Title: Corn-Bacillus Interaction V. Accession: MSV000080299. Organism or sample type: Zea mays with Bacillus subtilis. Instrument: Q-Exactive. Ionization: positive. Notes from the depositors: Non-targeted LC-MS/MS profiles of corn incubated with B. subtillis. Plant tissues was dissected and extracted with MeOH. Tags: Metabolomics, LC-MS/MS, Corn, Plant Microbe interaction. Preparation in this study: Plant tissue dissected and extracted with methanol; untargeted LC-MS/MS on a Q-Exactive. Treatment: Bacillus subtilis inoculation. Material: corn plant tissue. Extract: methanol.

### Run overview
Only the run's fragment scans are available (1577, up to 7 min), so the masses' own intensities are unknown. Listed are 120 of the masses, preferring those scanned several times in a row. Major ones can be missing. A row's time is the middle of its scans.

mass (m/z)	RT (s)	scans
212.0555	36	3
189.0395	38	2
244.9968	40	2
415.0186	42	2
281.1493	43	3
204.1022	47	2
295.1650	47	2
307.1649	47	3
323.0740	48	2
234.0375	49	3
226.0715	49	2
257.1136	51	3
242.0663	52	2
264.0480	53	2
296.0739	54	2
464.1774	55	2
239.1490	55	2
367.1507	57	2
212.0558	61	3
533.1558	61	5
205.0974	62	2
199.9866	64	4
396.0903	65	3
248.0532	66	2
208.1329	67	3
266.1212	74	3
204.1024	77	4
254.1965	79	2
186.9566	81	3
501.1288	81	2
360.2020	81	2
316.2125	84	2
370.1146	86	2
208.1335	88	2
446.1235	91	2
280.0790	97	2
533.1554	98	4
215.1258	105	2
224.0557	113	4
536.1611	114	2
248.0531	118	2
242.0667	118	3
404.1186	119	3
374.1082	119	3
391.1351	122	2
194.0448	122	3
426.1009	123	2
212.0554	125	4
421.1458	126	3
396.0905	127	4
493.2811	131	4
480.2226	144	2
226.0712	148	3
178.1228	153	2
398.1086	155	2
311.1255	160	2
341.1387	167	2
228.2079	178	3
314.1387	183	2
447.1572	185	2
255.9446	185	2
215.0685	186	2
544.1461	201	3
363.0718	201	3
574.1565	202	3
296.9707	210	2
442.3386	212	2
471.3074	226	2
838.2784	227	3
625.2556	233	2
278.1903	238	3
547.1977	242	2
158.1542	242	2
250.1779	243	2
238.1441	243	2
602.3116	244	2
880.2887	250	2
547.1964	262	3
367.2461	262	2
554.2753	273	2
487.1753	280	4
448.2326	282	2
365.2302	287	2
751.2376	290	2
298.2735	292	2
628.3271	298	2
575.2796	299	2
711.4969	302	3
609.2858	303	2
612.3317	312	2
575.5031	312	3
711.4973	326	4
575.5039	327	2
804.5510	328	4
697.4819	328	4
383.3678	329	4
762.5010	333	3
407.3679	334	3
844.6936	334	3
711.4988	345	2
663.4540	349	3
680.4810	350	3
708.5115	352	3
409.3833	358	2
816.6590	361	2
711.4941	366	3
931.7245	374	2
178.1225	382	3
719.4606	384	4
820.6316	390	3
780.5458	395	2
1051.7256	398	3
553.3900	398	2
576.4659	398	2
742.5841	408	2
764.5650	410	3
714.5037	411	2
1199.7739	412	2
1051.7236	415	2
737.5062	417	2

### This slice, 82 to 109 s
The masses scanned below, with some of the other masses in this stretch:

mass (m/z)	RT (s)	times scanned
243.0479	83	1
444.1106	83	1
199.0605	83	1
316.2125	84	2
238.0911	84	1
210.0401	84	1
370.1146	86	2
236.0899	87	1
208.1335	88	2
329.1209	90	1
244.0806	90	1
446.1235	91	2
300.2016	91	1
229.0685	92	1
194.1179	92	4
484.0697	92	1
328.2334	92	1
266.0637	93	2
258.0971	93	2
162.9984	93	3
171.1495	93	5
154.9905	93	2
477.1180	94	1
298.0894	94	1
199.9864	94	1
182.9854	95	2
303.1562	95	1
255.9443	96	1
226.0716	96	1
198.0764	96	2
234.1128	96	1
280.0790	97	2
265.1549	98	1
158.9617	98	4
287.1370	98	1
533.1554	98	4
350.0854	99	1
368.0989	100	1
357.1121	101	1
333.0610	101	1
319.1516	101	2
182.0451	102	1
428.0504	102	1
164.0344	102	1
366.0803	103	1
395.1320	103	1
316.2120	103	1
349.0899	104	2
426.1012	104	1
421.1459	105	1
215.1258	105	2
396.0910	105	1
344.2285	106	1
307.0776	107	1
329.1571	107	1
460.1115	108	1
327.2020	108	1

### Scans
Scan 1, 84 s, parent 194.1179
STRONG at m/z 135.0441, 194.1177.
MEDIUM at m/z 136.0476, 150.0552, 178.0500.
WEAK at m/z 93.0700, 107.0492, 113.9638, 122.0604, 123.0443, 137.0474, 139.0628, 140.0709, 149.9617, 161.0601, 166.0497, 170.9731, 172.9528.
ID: Assigned ions: 150.0552 C8H8NO2+, 140.0709 C7H10NO2+, 135.0441 C8H7O2+, 107.0492 C7H7O+. Ion formula C11H16NO2+; adduct and structure open. Estimated probability 0.98.

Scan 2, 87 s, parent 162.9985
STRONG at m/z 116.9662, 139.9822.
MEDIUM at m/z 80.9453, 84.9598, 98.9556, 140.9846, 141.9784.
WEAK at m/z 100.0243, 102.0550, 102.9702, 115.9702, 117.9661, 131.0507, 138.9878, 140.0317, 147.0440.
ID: Reads as inorganic or metal-containing ion. Estimated probability 0.80.

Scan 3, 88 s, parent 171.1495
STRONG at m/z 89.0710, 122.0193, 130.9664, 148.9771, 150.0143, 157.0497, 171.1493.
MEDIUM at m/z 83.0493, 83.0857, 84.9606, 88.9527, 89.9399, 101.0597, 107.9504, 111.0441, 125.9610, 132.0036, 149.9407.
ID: Best ion formula, uncertain: C9H19N2O+. A better scan would help confirm this. Some main peaks are unassigned, so the spectrum may be mixed.

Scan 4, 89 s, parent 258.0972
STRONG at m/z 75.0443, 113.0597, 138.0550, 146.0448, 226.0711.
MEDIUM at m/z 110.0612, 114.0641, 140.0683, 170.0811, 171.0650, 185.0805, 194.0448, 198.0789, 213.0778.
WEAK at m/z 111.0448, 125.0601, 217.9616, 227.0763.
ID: Losses from the precursor: CH4O to 226.0711. Best ion formula, uncertain: C11H16NO6+. Estimated probability 0.69.

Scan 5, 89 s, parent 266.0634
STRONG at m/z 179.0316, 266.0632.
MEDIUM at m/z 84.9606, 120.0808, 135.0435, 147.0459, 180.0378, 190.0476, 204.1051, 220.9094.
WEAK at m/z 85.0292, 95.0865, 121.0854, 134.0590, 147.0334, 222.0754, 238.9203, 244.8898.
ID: Best ion formula, uncertain: C10H13NNaO6+. This ion alone may not settle the call. Estimated probability 0.61.

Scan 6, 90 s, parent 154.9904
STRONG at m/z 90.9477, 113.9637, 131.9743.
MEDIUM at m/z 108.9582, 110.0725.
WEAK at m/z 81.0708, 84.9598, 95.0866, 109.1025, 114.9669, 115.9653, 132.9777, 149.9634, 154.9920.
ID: Reads as inorganic or metal-containing ion. Estimated probability 0.80.

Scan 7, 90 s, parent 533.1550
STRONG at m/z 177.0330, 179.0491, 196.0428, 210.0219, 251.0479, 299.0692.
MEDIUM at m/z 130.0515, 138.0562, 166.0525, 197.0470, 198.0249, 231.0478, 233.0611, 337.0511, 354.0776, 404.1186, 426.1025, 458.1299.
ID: Likely formula C20H28N4O11S ([M+H]+, ion C20H29N4O11S+). Estimated probability 0.79. Likely class: Carboxylic acids and derivatives.

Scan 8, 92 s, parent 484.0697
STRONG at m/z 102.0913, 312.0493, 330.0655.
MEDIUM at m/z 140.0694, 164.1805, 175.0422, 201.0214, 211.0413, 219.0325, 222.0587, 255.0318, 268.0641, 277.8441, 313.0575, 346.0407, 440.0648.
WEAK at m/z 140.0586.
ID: Best ion formula, uncertain: C17H19NNaO14+. This ion alone may not settle the call. Estimated probability 0.53.

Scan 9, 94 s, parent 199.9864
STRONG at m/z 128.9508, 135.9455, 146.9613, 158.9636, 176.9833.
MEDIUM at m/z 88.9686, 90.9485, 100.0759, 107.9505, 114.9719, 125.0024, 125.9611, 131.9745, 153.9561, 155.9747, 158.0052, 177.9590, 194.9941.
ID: Reads as inorganic or metal-containing ion. Estimated probability 0.80.

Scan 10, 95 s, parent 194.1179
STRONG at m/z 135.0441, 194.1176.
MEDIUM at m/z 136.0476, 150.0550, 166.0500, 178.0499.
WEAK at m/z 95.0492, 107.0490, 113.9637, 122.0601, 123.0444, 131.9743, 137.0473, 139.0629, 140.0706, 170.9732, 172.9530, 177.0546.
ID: Losses from the precursor: C3H9N to 135.0441. Likely formula C11H15NO2 ([M+H]+, ion C11H16NO2+). Estimated probability 0.72.

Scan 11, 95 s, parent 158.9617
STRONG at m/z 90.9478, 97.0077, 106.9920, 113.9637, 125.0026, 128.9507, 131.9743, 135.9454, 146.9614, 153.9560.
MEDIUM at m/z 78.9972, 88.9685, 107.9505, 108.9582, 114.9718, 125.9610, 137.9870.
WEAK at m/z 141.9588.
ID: Reads as salt cluster ion. Estimated probability 0.80.

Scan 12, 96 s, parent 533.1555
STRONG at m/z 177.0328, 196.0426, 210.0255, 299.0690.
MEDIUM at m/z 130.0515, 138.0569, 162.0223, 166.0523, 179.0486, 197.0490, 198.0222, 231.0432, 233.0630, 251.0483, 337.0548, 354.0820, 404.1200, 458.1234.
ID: Losses from the precursor: C2H5NO2 to 458.1234. Assigned ions: 458.1234 C18H24N3O9S+, 299.0690 C12H15N2O5S+, 233.0630 C13H13O2S+, 210.0255 C5H8NO8+, 198.0222 C8H8NO3S+, 196.0426 C9H10NO2S+. Likely formula C20H28N4O11S ([M+H]+, ion C20H29N4O11S+). Estimated probability 0.80.

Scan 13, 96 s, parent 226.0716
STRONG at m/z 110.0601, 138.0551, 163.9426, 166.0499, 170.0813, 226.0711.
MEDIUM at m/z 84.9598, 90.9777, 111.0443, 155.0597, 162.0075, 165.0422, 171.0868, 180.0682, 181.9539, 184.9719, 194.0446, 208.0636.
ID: Likely formula C10H11NO5 ([M+H]+, ion C10H12NO5+). Estimated probability 0.97.

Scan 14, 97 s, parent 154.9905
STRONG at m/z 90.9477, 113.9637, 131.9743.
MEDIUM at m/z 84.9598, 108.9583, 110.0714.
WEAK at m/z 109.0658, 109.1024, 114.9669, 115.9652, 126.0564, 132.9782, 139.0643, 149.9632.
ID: Reads as inorganic or metal-containing ion. Estimated probability 0.80.

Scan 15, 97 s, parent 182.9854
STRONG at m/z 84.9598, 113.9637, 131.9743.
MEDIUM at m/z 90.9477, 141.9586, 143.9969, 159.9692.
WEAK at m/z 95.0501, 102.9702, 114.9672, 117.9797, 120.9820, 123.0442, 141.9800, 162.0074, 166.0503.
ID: Reads as inorganic or metal-containing ion. Estimated probability 0.80.

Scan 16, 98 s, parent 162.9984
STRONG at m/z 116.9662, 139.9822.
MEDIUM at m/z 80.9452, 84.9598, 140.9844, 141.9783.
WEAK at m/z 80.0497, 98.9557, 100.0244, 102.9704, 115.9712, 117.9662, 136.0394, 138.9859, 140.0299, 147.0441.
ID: Reads as inorganic or metal-containing ion. Estimated probability 0.80.

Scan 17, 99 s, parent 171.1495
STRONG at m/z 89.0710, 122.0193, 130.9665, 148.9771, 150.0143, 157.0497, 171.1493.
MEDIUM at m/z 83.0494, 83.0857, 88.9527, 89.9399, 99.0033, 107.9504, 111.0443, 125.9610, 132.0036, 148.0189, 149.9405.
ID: Best ion formula, uncertain: C9H19N2O+. This spectrum alone may not be enough to confirm it. Some main peaks are unassigned, so the spectrum may be mixed.

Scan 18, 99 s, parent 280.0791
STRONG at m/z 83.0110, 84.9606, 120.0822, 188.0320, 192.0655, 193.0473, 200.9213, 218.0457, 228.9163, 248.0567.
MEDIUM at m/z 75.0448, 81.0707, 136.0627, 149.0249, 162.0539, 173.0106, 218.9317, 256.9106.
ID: By mass alone: 81.0707 C6H9+, 75.0448 C3H7O2+.

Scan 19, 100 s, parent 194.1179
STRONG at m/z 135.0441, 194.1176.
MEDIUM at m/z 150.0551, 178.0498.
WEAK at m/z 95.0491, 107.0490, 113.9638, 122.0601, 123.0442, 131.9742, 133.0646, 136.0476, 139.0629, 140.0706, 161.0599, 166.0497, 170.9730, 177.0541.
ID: Losses from the precursor: C3H9N to 135.0441. Likely formula C11H15NO2 ([M+H]+, ion C11H16NO2+). Estimated probability 0.73.

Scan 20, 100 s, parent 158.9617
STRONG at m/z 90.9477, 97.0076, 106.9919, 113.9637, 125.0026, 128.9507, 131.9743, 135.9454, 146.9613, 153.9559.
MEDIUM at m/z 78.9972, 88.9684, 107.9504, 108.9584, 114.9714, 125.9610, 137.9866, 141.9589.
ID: Reads as salt cluster ion. Estimated probability 0.80.

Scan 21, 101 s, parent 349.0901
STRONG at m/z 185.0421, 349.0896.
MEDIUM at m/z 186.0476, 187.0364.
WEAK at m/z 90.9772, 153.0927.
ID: Likely formula C15H18O8 ([M+Na]+, ion C15H18NaO8+). Estimated probability 0.99.
Structure candidates for C15H18O8 [M+Na]+, most likely first: O=C(C=Cc1ccccc1O)OC1OC(CO)C(O)C(O)C1O: 0.08; O=C(O)C=Cc1ccccc1OC1OC(CO)C(O)C(O)C1O: 0.05; O=C(O)C=Cc1ccc(OC2OC(CO)C(O)C(O)C2O)cc1: 0.05; Coumaroyl Hexoside, O=C(C=Cc1ccc(O)cc1)OC1OC(CO)C(O)C(O)C1O: 0.05; none of these: 0.77

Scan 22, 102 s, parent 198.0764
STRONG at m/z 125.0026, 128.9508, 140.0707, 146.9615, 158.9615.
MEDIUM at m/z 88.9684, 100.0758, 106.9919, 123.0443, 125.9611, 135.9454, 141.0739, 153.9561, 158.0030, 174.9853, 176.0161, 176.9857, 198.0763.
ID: Losses from the precursor: C2H5NO2 to 123.0443. Ion formula C9H12NO4+; adduct and structure open. A better scan would help confirm this. Some main peaks are unassigned, so the spectrum may be mixed.

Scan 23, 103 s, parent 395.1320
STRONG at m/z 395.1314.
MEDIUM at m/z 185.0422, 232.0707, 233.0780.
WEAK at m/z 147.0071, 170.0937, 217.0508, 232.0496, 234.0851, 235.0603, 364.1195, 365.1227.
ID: Losses: C6H10O5 (an anhydrohexose) to 233.0780. Syringin, C17H24O9, [M+Na]+, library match (level 2). SMILES COc1cc(C=CCO)cc(OC)c1OC1OC(CO)C(O)C(O)C1O Stereochemistry is not determined.

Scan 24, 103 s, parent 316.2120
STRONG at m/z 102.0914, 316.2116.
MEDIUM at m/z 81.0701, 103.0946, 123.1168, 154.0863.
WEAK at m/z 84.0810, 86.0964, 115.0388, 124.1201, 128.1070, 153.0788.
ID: Likely formula C16H29NO5 ([M+H]+, ion C16H30NO5+). Estimated probability 0.91. Likely class: Fatty Acyls.
Structure candidates for C16H29NO5 [M+H]+, most likely first: COC(=O)CCC(=O)OCCN1C(C)(C)CC(O)CC1(C)C: 0.11; CC1(C)CC(OC(=O)CCCC(=O)O)CC(C)(C)N1CCO (in silico): 0.03; COC(=O)CCC(=O)OC1CC(C)(C)N(CCO)C(C)(C)C1 (in silico): 0.03; none of these: 0.83

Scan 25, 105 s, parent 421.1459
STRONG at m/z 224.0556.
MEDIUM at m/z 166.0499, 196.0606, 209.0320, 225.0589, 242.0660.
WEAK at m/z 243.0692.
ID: Likely formula C16H21NO11 ([M+NH4]+, ion C16H25N2O11+). Estimated probability 0.99.

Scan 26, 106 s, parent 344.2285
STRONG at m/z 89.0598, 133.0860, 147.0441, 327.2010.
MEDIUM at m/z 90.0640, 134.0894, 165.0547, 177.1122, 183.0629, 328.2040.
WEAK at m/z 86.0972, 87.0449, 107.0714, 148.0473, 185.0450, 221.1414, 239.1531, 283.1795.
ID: [M+NH4]+ of C14H30O8: heptaethylene glycol, OCCOCCOCCOCCOCCOCCOCCO. Estimated probability 0.93. Likely class: Organooxygen compounds.
Structure candidates for C14H30O8 [M+NH4]+, most likely first: heptaethylene glycol, OCCOCCOCCOCCOCCOCCOCCO: 0.93; none of these: 0.07

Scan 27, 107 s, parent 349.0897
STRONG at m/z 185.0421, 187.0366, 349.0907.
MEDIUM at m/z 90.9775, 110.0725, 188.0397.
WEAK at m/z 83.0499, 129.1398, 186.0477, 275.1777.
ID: Likely formula C15H18O8 ([M+Na]+, ion C15H18NaO8+). Estimated probability 0.96.
Structure candidates for C15H18O8 [M+Na]+, most likely first: O=C(C=Cc1ccccc1O)OC1OC(CO)C(O)C(O)C1O: 0.08; O=C(O)C=Cc1ccccc1OC1OC(CO)C(O)C(O)C1O: 0.05; O=C(O)C=Cc1ccc(OC2OC(CO)C(O)C(O)C2O)cc1: 0.05; Coumaroyl Hexoside, O=C(C=Cc1ccc(O)cc1)OC1OC(CO)C(O)C(O)C1O: 0.05; none of these: 0.77

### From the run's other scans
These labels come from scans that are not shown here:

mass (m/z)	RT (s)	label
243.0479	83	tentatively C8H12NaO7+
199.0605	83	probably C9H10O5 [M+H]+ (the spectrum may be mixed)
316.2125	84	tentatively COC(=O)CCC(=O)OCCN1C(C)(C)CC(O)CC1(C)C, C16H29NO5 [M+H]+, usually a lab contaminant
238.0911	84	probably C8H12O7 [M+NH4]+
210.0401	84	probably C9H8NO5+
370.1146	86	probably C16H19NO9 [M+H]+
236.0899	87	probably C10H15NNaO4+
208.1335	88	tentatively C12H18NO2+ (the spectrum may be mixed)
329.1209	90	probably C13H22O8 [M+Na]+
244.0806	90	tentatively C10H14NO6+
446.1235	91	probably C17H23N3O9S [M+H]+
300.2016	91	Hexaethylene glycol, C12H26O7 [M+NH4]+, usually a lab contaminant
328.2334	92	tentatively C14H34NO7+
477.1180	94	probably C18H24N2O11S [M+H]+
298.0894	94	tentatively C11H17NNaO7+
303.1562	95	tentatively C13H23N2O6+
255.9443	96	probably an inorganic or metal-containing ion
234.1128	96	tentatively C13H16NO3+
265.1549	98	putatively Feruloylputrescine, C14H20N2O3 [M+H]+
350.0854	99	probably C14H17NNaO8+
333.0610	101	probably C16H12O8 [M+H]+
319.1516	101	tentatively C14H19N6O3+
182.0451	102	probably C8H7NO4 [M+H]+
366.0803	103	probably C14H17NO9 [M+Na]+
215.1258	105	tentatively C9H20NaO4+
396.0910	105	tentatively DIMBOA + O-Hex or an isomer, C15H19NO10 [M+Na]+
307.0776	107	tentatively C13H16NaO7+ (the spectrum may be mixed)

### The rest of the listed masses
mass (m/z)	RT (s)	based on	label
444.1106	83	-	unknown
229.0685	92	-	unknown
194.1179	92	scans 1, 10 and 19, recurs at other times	probably C11H15NO2 [M+H]+ (perhaps background, or a peak's tail)
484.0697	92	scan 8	tentatively C17H19NNaO14+
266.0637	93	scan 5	tentatively C10H13NNaO6+
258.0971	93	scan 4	tentatively C11H16NO6+
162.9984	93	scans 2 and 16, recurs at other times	probably an inorganic or metal-containing ion (perhaps background, or a peak's tail)
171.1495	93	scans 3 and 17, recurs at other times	tentatively C9H19N2O+ (the spectrum may be mixed) (perhaps background, or a peak's tail)
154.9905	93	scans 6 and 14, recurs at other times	probably an inorganic or metal-containing ion (perhaps background, or a peak's tail)
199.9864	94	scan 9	probably an inorganic or metal-containing ion
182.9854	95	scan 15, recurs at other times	probably an inorganic or metal-containing ion (perhaps background, or a peak's tail)
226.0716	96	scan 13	probably C10H11NO5 [M+H]+
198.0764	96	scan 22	probably C9H12NO4+ (the spectrum may be mixed)
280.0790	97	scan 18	unknown
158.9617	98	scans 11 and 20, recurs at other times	probably a salt cluster ion (perhaps background, or a peak's tail)
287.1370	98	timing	probably [M+Na]+ of the molecule that gives 265.1549 (putatively Feruloylputrescine)
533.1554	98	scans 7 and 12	probably C20H28N4O11S [M+H]+
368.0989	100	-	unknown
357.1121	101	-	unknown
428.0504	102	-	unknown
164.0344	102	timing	probably [M+H-H2O]+ of the molecule that gives 182.0451 (C8H7NO4)
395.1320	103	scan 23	putatively Syringin or an isomer, C17H24O9 [M+Na]+
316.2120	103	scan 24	probably C16H29NO5 [M+H]+
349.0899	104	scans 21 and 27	probably C15H18O8 [M+Na]+
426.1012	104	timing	probably [M+Na]+ of the molecule that gives 421.1459 (C16H21NO11)
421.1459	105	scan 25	probably C16H21NO11 [M+NH4]+
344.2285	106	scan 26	heptaethylene glycol, C14H30O8 [M+NH4]+, usually a lab contaminant
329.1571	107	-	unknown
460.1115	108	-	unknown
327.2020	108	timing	probably [M+H]+ of the molecule that gives 344.2285 (heptaethylene glycol), usually a lab contaminant

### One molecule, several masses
- At 98 s, 2 masses probably come from one molecule, putatively Feruloylputrescine (C14H20N2O3): 265.1549 [M+H]+ and 287.1370 [M+Na]+.
- At 102 s, 2 masses probably come from one molecule, C8H7NO4: 182.0451 [M+H]+ and 164.0344 [M+H-H2O]+.
- At 105 s, 2 masses probably come from one molecule, C16H21NO11: 421.1459 [M+NH4]+ and 426.1012 [M+Na]+.
- At 106 s, 2 masses probably come from one molecule, heptaethylene glycol (C14H30O8), usually a lab contaminant: 344.2285 [M+NH4]+ and 327.2020 [M+H]+.